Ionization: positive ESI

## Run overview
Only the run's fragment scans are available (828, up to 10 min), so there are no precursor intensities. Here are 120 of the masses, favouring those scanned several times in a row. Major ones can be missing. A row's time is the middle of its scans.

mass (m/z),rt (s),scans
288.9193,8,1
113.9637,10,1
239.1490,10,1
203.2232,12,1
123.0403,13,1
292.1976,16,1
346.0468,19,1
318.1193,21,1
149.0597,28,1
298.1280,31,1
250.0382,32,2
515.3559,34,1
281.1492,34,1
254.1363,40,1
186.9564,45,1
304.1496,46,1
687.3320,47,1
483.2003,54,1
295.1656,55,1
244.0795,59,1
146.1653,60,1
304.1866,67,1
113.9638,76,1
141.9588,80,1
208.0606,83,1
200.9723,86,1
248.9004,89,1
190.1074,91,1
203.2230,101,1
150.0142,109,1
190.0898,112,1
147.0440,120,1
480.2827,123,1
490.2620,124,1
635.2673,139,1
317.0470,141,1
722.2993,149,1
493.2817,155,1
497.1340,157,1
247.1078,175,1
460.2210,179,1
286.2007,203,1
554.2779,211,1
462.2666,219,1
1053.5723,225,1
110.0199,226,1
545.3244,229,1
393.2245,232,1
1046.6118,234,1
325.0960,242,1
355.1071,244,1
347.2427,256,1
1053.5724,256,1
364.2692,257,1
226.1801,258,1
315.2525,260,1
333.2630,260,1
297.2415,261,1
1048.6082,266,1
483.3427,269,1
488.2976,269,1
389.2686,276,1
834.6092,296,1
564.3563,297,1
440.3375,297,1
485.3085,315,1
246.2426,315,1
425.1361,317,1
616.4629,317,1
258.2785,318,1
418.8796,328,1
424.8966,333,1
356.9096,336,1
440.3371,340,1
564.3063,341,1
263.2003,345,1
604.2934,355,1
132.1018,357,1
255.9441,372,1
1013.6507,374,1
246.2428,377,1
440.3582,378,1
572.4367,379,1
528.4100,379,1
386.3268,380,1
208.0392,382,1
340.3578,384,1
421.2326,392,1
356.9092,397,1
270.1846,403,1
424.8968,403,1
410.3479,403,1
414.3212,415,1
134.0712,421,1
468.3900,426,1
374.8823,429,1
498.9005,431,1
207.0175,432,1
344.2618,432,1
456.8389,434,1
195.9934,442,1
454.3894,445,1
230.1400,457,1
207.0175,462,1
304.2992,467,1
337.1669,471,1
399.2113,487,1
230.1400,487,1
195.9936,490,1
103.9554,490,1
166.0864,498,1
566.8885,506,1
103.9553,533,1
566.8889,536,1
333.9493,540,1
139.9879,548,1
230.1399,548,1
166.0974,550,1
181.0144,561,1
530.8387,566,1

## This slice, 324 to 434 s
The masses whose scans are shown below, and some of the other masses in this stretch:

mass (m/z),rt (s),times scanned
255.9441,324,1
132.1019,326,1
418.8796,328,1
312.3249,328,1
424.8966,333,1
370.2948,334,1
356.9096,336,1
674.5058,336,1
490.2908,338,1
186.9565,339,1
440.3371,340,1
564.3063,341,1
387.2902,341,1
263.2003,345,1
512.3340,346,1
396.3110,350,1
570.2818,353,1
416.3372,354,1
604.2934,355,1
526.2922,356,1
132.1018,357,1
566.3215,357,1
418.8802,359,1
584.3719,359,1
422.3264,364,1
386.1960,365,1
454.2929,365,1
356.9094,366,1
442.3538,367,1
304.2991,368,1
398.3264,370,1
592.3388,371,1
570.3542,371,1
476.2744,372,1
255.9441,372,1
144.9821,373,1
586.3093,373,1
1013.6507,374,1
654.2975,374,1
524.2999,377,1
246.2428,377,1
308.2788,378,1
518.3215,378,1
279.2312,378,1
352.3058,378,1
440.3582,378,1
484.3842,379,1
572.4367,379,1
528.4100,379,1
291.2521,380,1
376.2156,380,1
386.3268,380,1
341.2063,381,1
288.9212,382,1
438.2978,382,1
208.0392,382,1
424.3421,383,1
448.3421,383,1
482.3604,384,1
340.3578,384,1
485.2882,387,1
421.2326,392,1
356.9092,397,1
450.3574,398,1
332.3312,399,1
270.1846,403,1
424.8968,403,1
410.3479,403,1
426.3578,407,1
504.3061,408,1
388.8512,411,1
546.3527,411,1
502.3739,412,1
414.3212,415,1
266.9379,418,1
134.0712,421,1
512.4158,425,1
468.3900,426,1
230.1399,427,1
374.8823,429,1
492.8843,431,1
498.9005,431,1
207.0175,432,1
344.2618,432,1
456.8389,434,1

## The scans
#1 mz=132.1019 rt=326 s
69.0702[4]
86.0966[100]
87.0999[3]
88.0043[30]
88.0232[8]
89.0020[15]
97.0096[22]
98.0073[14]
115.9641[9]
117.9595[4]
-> C6H14NO2+; most likely C6H13NO2 as [M+H]+. No structure assigned.
Annotated peaks: 86.0966 = C5H12N+
Candidates for C6H13NO2 [M+H]+, with the chance of each: 0.13 Leucine, CC(C)CC(N)C(=O)O | 0.06 Isoleucine, CCC(C)C(N)C(=O)O | 0.04 Norleucine, CCCCC(N)C(=O)O | 0.77 not listed

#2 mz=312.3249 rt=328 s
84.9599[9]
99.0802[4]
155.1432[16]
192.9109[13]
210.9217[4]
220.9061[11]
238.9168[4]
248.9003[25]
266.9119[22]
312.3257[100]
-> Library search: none. No confident formula. Fragments with one fitting formula: 155.1432 C10H19O+, 99.0802 C6H11O+.

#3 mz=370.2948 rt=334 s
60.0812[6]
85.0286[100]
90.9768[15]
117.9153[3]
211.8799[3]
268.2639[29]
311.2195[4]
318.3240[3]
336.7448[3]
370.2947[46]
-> Composition C21H40NO4+; not identified further. Class: Fatty Acyls.
Annotated peaks: 60.0812 = C3H10N+ | 85.0286 = C4H5O2+ | 268.2639 = C17H34NO+ | 370.2947 = C21H40NO4+ precursor

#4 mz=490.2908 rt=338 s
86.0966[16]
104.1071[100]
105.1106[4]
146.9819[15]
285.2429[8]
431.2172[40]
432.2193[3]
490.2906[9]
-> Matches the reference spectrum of LPC 14:0: C22H46NO7P, ion [M+Na]+. The spectrum gives chain length, not branching or attachment site.
Annotated peaks: 86.0966 = C5H12N+ | 104.1071 = C5H14NO+ | 146.9819 = C2H5NaO4P+ | 285.2429 = C17H33O3+ | 431.2172 = C19H37NaO7P+ | 490.2906 = C22H46NNaO7P+ precursor

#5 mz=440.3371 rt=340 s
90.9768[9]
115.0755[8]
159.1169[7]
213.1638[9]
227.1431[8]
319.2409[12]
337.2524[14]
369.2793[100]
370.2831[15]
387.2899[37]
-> [M+NH4]+ of C25H42O5. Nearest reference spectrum Cholic Acid, Methyl Ester, COC(=O)CCC(C)C1CCC2C3C(O)CC4CC(O)CCC4(C)C3CC(O)C12C; the fit is partial, so an isomer is as likely.
Annotated peaks: 115.0755 = C6H11O2+ | 159.1169 = C12H15+ | 213.1638 = C16H21+ | 337.2524 = C24H33O+ | 369.2793 = C25H37O2+ | 387.2899 = C25H39O3+

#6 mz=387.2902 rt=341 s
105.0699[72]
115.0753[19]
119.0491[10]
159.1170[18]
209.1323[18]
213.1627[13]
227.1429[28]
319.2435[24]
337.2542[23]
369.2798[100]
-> Elutes with scan 5, and the two masses fit one molecule, C25H42O5, as [M+NH4]+ there and [M+H-2H2O]+ here. That would make the ion C25H39O3+.
Annotated peaks: 105.0699 = C8H9+ | 115.0753 = C6H11O2+ | 119.0491 = C8H7O+ | 159.1170 = C12H15+ | 209.1323 = C16H17+ | 227.1429 = C16H19O+ | 319.2435 = C24H31+ | 337.2542 = C24H33O+ | 369.2798 = C25H37O2+

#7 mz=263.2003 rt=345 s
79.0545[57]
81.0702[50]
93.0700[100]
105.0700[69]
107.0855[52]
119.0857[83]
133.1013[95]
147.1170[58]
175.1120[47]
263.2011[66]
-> Composition C17H27O2+; not identified further.
Annotated peaks: 79.0545 = C6H7+ | 81.0702 = C6H9+ | 93.0700 = C7H9+ | 105.0700 = C8H9+ | 107.0855 = C8H11+ | 119.0857 = C9H11+ | 133.1013 = C10H13+ | 147.1170 = C11H15+ | 175.1120 = C12H15O+ | 263.2011 = C17H27O2+ precursor

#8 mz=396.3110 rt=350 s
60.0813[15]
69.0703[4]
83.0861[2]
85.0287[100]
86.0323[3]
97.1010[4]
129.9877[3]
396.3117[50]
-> Composition C23H42NO4+; not identified further.
Annotated peaks: 60.0813 = C3H10N+ | 69.0703 = C5H9+ | 85.0287 = C4H5O2+ | 396.3117 = C23H42NO4+ precursor

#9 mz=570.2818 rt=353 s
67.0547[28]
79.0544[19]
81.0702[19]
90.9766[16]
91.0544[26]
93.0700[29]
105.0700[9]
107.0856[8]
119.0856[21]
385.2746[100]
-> Composition C28H45NO9P+; not identified further.
Annotated peaks: 67.0547 = C5H7+ | 79.0544 = C6H7+ | 81.0702 = C6H9+ | 91.0544 = C7H7+ | 93.0700 = C7H9+ | 105.0700 = C8H9+ | 107.0856 = C8H11+ | 119.0856 = C9H11+ | 385.2746 = C25H37O3+

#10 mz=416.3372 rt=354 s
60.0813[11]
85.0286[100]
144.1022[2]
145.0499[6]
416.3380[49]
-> Level 3: CAR 16:0;O | C23H45NO5 | [M+H]+.
Annotated peaks: 60.0813 = C3H10N+ | 85.0286 = C4H5O2+ | 145.0499 = C6H9O4+ | 416.3380 = C23H46NO5+ precursor

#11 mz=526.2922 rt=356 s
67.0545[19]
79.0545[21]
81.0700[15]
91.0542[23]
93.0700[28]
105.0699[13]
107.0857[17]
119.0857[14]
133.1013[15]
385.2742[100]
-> Level 3: LPE 22:6 | C27H44NO7P | [M+H]+.
Annotated peaks: 67.0545 = C5H7+ | 79.0545 = C6H7+ | 81.0700 = C6H9+ | 91.0542 = C7H7+ | 93.0700 = C7H9+ | 105.0699 = C8H9+ | 107.0857 = C8H11+ | 119.0857 = C9H11+ | 133.1013 = C10H13+ | 385.2742 = C25H37O3+

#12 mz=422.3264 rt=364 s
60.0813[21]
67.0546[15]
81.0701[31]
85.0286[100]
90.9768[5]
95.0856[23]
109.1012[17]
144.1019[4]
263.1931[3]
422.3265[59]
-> Composition C25H44NO4+; not identified further.
Annotated peaks: 60.0813 = C3H10N+ | 67.0546 = C5H7+ | 81.0701 = C6H9+ | 85.0286 = C4H5O2+ | 95.0856 = C7H11+ | 109.1012 = C8H13+ | 422.3265 = C25H44NO4+ precursor

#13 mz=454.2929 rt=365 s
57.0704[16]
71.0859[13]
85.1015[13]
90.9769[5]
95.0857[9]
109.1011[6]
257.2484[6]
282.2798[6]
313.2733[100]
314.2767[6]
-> Lipid: LPE 16:0 (C21H44NO7P, [M+H]+).
Annotated peaks: 57.0704 = C4H9+ | 71.0859 = C5H11+ | 85.1015 = C6H13+ | 95.0857 = C7H11+ | 109.1011 = C8H13+ | 257.2484 = C16H33O2+ | 282.2798 = C18H36NO+ | 313.2733 = C19H37O3+

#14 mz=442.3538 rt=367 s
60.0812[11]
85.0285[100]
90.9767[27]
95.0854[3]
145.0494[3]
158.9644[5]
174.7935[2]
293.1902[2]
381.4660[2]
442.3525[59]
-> Fragments are those of a acylcarnitine. Mass fits CAR 18:1;O, C25H47NO5, as [M+H]+.
Annotated peaks: 60.0812 = C3H10N+ | 85.0285 = C4H5O2+ | 442.3525 = C25H48NO5+ precursor

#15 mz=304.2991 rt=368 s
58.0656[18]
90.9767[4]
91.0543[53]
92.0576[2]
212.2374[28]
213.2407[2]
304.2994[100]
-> [M]+ of C21H38N: Benzododecinium, CCCCCCCCCCCC[N+](C)(C)Cc1ccccc1, or an isomer much like it. Class: Benzene and substituted derivatives.
Annotated peaks: 58.0656 = C3H8N+ | 91.0543 = C7H7+ | 212.2374 = C14H30N+ | 304.2994 = C21H38N+ precursor

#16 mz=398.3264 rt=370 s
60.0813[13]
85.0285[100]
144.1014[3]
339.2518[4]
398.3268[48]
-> Fragments are those of a acylcarnitine. Mass fits CAR 16:1, C23H43NO4, as [M+H]+.
Annotated peaks: 60.0813 = C3H10N+ | 85.0285 = C4H5O2+ | 398.3268 = C23H44NO4+ precursor

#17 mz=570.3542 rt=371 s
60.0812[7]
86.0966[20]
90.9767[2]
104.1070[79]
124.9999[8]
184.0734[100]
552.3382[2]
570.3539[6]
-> LPC 22:5, C30H52NO7P, [M+H]+; lysophosphatidylcholine by its class-specific fragments.
Annotated peaks: 60.0812 = C3H10N+ | 86.0966 = C5H12N+ | 104.1070 = C5H14NO+ | 124.9999 = C2H6O4P+ | 184.0734 = C5H15NO4P+ | 570.3539 = C30H53NO7P+ precursor

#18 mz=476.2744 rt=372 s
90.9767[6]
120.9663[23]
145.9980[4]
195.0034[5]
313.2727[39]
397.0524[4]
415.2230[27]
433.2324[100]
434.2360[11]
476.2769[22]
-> C21H44NO7P, seen as [M+Na]+: LPE 16:0.
Annotated peaks: 145.9980 = C2H6NNaO3P+ | 195.0034 = C3H9NaO6P+ | 313.2727 = C19H37O3+ | 415.2230 = C19H37NaO6P+ | 433.2324 = C19H39NaO7P+ | 476.2769 = C21H44NNaO7P+ precursor

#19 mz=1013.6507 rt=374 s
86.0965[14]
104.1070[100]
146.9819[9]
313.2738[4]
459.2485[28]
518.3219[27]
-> Composition C48H100N2NaO14P2+; not identified further.
Annotated peaks: 86.0965 = C5H12N+ | 104.1070 = C5H14NO+ | 146.9819 = C2H5NaO4P+ | 518.3219 = C24H50NNaO7P+

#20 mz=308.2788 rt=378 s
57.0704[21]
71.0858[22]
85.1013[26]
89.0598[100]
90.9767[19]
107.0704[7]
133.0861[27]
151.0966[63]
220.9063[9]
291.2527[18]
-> C16H38NO4+; most likely C16H34O4 as [M+NH4]+. No structure assigned.
Annotated peaks: 57.0704 = C4H9+ | 71.0858 = C5H11+ | 85.1013 = C6H13+ | 107.0704 = C4H11O3+ | 151.0966 = C6H15O4+ | 291.2527 = C16H35O4+
Candidates for C16H34O4 [M+NH4]+, with the chance of each: 0.49 2-[2-(2-decoxyethoxy)ethoxy]ethanol, CCCCCCCCCCOCCOCCOCCO | 0.14 2-[2-[2-(8-methylnonoxy)ethoxy]ethoxy]ethanol, CC(C)CCCCCCCOCCOCCOCCO | 0.06 2-[2-[2-(3-methylnonoxy)ethoxy]ethoxy]ethanol, CCCCCCC(C)CCOCCOCCOCCO | 0.04 2-[2-[2-(7-methylnonoxy)ethoxy]ethoxy]ethanol, CCC(C)CCCCCCOCCOCCOCCO | 0.27 not listed

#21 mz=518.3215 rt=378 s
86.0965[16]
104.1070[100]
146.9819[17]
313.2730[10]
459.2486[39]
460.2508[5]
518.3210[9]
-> LPC 16:0, C24H50NO7P, [M+Na]+ (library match).
Annotated peaks: 86.0965 = C5H12N+ | 104.1070 = C5H14NO+ | 146.9819 = C2H5NaO4P+ | 313.2730 = C19H37O3+ | 459.2486 = C21H41NaO7P+ | 518.3210 = C24H50NNaO7P+ precursor

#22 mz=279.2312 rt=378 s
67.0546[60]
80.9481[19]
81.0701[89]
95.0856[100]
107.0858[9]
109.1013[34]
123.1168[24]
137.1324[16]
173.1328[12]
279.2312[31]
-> Composition C18H31O2+; not identified further.
Annotated peaks: 67.0546 = C5H7+ | 81.0701 = C6H9+ | 95.0856 = C7H11+ | 107.0858 = C8H11+ | 109.1013 = C8H13+ | 123.1168 = C9H15+ | 137.1324 = C10H17+ | 279.2312 = C18H31O2+ precursor

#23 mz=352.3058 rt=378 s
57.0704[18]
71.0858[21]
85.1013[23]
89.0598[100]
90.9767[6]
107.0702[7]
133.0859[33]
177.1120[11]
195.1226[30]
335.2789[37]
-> C18H42NO5+; most likely C18H38O5 as [M+NH4]+. No structure assigned. Class: Organooxygen compounds.
Annotated peaks: 57.0704 = C4H9+ | 71.0858 = C5H11+ | 85.1013 = C6H13+ | 107.0702 = C4H11O3+ | 195.1226 = C8H19O5+ | 335.2789 = C18H39O5+
Candidates for C18H38O5 [M+NH4]+, with the chance of each: 0.37 2-[2-[2-(2-decoxyethoxy)ethoxy]ethoxy]ethanol, CCCCCCCCCCOCCOCCOCCOCCO | 0.05 2-[2-[2-[2-(8-methylnonoxy)ethoxy]ethoxy]ethoxy]ethanol, CC(C)CCCCCCCOCCOCCOCCOCCO | 0.58 not listed

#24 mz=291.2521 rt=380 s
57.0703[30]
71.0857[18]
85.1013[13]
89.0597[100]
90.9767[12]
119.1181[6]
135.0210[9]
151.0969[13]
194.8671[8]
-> Appears at about the same time as scan 20, and together they fit one molecule, C16H34O4, as [M+NH4]+ there and [M+H]+ here. [M+H]+ of C16H34O4; probably 2-[2-(2-decoxyethoxy)ethoxy]ethanol, CCCCCCCCCCOCCOCCOCCO or a near isomer.
Annotated peaks: 57.0703 = C4H9+ | 71.0857 = C5H11+ | 85.1013 = C6H13+ | 151.0969 = C6H15O4+

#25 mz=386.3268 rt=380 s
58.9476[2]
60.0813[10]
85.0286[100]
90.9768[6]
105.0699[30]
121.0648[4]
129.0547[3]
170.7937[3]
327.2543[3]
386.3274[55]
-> Fragments are those of a acylcarnitine. Mass fits CAR 15:0, C22H43NO4, as [M+H]+. The spectrum gives chain length, not branching or attachment site.
Annotated peaks: 60.0813 = C3H10N+ | 85.0286 = C4H5O2+ | 105.0699 = C8H9+ | 121.0648 = C8H9O+ | 386.3274 = C22H44NO4+ precursor

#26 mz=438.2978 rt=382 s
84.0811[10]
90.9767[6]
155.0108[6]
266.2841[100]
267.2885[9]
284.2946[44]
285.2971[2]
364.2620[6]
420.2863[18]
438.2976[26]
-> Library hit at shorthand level: LPE O-16:1 | C21H44NO6P | [M+H]+.
Annotated peaks: 84.0811 = C5H10N+ | 155.0108 = C3H8O5P+ | 266.2841 = C18H36N+ | 284.2946 = C18H38NO+ | 364.2620 = C18H39NO4P+ | 420.2863 = C21H43NO5P+ | 438.2976 = C21H45NO6P+ precursor

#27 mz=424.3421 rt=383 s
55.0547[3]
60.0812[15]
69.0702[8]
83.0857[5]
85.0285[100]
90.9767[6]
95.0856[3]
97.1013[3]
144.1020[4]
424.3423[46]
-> Composition C25H46NO4+; not identified further.
Annotated peaks: 60.0812 = C3H10N+ | 69.0702 = C5H9+ | 83.0857 = C6H11+ | 85.0285 = C4H5O2+ | 424.3423 = C25H46NO4+ precursor

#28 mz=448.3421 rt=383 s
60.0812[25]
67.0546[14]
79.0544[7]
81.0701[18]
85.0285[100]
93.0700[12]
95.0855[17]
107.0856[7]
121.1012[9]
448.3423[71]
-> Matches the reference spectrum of CAR 20:4: C27H45NO4, ion [M+H]+.
Annotated peaks: 60.0812 = C3H10N+ | 67.0546 = C5H7+ | 79.0544 = C6H7+ | 81.0701 = C6H9+ | 85.0285 = C4H5O2+ | 93.0700 = C7H9+ | 95.0855 = C7H11+ | 107.0856 = C8H11+ | 121.1012 = C9H13+ | 448.3423 = C27H46NO4+ precursor

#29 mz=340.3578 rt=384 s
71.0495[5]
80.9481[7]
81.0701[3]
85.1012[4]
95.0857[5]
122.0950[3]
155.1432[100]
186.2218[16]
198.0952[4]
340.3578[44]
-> Composition C22H46NO+; not identified further.
Annotated peaks: 71.0495 = C4H7O+ | 85.1012 = C6H13+ | 95.0857 = C7H11+ | 155.1432 = C10H19O+ | 186.2218 = C12H28N+ | 340.3578 = C22H46NO+ precursor

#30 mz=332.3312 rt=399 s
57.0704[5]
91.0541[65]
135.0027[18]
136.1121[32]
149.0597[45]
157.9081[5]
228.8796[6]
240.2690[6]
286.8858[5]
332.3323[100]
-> Composition C23H42N+; not identified further.
Annotated peaks: 57.0704 = C4H9+ | 91.0541 = C7H7+ | 136.1121 = C9H14N+ | 240.2690 = C16H34N+ | 332.3323 = C23H42N+ precursor

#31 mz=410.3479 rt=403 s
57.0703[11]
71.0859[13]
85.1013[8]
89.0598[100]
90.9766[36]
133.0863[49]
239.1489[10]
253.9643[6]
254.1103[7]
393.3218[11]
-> C21H48NO6+; most likely C21H44O6 as [M+NH4]+. No structure assigned.
Annotated peaks: 57.0703 = C4H9+ | 71.0859 = C5H11+ | 85.1013 = C6H13+ | 239.1489 = C10H23O6+ | 393.3218 = C21H45O6+
Candidates for C21H44O6 [M+NH4]+, with the chance of each: 0.56 2-[2-[2-[2-(2-undecoxyethoxy)ethoxy]ethoxy]ethoxy]ethanol, CCCCCCCCCCCOCCOCCOCCOCCOCCO | 0.06 CC(C)CCCCCCCCOCCOCCOCCOCCOCCO | 0.05 CCCCCCCC(C)CCOCCOCCOCCOCCOCCO | 0.05 CCC(C)CCCCCCCOCCOCCOCCOCCOCCO | 0.28 not listed

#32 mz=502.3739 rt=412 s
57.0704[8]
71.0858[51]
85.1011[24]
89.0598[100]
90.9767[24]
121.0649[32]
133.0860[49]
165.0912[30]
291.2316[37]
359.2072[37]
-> Tentatively CCCCCCCCCc1ccc(OCCOCCOCCOCCOCCOCCO)cc1 or a related isomer (C27H48O7, [M+NH4]+). Class: Phenol ethers.
Annotated peaks: 57.0704 = C4H9+ | 71.0858 = C5H11+ | 85.1011 = C6H13+ | 121.0649 = C8H9O+ | 165.0912 = C10H13O2+ | 359.2072 = C18H31O7+
Candidates for C27H48O7 [M+NH4]+, with the chance of each: 0.41 CCCCCCCCCc1ccc(OCCOCCOCCOCCOCCOCCO)cc1 | 0.15 CCCCCCC(C)(C)c1ccc(OCCOCCOCCOCCOCCOCCO)cc1 | 0.05 CCCCCCCCCc1ccccc1OCCOCCOCCOCCOCCOCCO | 0.39 not listed

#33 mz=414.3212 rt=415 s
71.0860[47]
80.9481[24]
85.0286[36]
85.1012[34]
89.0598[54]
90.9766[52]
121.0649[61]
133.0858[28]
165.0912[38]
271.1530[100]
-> Composition C23H44NO5+; not identified further.
Annotated peaks: 71.0860 = C5H11+ | 85.0286 = C4H5O2+ | 85.1012 = C6H13+ | 121.0649 = C8H9O+ | 165.0912 = C10H13O2+

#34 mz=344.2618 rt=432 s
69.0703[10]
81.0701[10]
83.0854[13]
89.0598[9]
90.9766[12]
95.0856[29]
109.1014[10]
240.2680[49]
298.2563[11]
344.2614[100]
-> C19H38NO2S+; most likely C19H37NO2S as [M+H]+. No structure assigned. Class: Carboxylic acids and derivatives.
Annotated peaks: 69.0703 = C5H9+ | 81.0701 = C6H9+ | 83.0854 = C6H11+ | 95.0856 = C7H11+ | 109.1014 = C8H13+ | 240.2680 = C16H34N+ | 298.2563 = C18H36NS+ | 344.2614 = C19H38NO2S+ precursor
Candidates for C19H37NO2S [M+H]+, with the chance of each: 0.18 CCCCCCCCCCCCCCCC1NC(C(=O)O)CS1 (in silico) | 0.82 not listed

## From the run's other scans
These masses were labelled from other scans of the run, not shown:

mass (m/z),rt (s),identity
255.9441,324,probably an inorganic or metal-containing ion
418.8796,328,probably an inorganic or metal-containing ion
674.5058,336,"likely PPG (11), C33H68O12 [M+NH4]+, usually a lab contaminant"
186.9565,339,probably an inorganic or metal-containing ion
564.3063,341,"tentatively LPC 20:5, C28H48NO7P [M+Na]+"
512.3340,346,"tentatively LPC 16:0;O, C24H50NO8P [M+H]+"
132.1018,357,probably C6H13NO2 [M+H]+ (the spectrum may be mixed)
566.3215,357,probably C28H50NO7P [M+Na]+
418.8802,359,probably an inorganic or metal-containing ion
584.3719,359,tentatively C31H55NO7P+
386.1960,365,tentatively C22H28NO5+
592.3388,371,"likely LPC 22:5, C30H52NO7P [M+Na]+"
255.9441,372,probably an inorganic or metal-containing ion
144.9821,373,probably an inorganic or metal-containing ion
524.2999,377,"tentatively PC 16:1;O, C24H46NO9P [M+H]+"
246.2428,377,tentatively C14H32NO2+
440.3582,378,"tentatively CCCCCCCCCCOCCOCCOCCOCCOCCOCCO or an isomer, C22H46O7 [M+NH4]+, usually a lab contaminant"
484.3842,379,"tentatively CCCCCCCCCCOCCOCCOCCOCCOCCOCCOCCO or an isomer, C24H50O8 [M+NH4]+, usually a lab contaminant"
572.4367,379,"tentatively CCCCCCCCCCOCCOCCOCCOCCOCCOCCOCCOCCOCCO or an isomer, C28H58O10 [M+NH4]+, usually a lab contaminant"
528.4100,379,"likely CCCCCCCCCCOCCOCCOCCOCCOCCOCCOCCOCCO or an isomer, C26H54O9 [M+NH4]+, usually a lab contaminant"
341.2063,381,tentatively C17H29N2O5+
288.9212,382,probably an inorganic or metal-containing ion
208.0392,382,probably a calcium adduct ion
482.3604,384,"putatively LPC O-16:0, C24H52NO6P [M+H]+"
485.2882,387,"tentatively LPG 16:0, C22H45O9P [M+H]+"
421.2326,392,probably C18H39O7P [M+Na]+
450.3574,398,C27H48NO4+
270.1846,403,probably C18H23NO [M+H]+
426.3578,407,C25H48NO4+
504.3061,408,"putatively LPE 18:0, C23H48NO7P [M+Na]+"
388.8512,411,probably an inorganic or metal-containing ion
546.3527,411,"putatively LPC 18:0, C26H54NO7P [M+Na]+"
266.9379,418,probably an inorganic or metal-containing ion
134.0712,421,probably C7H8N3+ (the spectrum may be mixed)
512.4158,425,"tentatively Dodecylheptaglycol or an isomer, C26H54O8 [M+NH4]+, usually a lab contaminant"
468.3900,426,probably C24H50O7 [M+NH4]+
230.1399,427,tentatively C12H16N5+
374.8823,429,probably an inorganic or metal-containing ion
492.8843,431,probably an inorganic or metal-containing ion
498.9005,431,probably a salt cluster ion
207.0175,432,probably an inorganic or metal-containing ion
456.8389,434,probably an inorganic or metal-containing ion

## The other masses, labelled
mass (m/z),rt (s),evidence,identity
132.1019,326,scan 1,probably C6H13NO2 [M+H]+
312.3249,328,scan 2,unknown
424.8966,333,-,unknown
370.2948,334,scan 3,C21H40NO4+
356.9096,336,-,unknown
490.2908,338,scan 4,"putatively LPC 14:0, C22H46NO7P [M+Na]+"
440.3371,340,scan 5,"tentatively Cholic Acid, Methyl Ester or an isomer, C25H42O5 [M+NH4]+"
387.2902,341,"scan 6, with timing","probably [M+H-2H2O]+ of the molecule that gives 440.3371 (tentatively Cholic Acid, Methyl Ester or an isomer)"
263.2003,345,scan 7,C17H27O2+
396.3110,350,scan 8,C23H42NO4+
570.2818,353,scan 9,C28H45NO9P+
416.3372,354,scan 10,"CAR 16:0;O, C23H45NO5 [M+H]+"
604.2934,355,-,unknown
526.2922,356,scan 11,"LPE 22:6, C27H44NO7P [M+H]+"
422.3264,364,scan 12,C25H44NO4+
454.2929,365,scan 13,"LPE 16:0, C21H44NO7P [M+H]+"
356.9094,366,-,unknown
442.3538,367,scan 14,"CAR 18:1;O, C25H47NO5 [M+H]+"
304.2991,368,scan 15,"Benzododecinium or an isomer, C21H38N [M]+, usually a lab contaminant"
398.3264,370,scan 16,"CAR 16:1, C23H43NO4 [M+H]+"
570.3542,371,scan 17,"LPC 22:5, C30H52NO7P [M+H]+"
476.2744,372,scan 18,"putatively LPE 16:0, C21H44NO7P [M+Na]+"
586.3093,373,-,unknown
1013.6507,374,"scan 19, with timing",probably [2M+Na]+ of the molecule that gives 518.3215 (putatively LPC 16:0)
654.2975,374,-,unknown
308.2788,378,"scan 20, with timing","probably [M+NH4]+ of the molecule that gives 291.2521 (likely 2-[2-(2-decoxyethoxy)ethoxy]ethanol or an isomer), usually a lab contaminant"
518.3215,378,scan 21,"putatively LPC 16:0, C24H50NO7P [M+Na]+"
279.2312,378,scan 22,C18H31O2+
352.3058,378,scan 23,"probably C18H38O5 [M+NH4]+, in a PEG-type series, so probably a contaminant"
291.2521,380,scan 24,"likely 2-[2-(2-decoxyethoxy)ethoxy]ethanol or an isomer, C16H34O4 [M+H]+, usually a lab contaminant"
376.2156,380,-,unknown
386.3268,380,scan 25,"CAR 15:0, C22H43NO4 [M+H]+"
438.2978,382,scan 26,"putatively LPE O-16:1, C21H44NO6P [M+H]+"
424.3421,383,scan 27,C25H46NO4+
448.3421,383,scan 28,"putatively CAR 20:4, C27H45NO4 [M+H]+"
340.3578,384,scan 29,C22H46NO+
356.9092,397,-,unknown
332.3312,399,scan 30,C23H42N+
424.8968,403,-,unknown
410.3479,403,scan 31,probably C21H44O6 [M+NH4]+
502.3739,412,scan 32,"tentatively CCCCCCCCCc1ccc(OCCOCCOCCOCCOCCOCCO)cc1 or an isomer, C27H48O7 [M+NH4]+, usually a lab contaminant"
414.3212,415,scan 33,C23H44NO5+
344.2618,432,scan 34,probably C19H37NO2S [M+H]+

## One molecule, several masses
- At 340 s, 2 masses probably come from one molecule, tentatively Cholic Acid, Methyl Ester or an isomer (C25H42O5): 440.3371 [M+NH4]+ and 387.2902 [M+H-2H2O]+.
- At 378 s, 2 masses probably come from one molecule, putatively LPC 16:0 (C24H50NO7P): 518.3215 [M+Na]+ and 1013.6507 [2M+Na]+.
- At 380 s, 2 masses probably come from one molecule, likely 2-[2-(2-decoxyethoxy)ethoxy]ethanol or an isomer (C16H34O4), usually a lab contaminant: 291.2521 [M+H]+ and 308.2788 [M+NH4]+.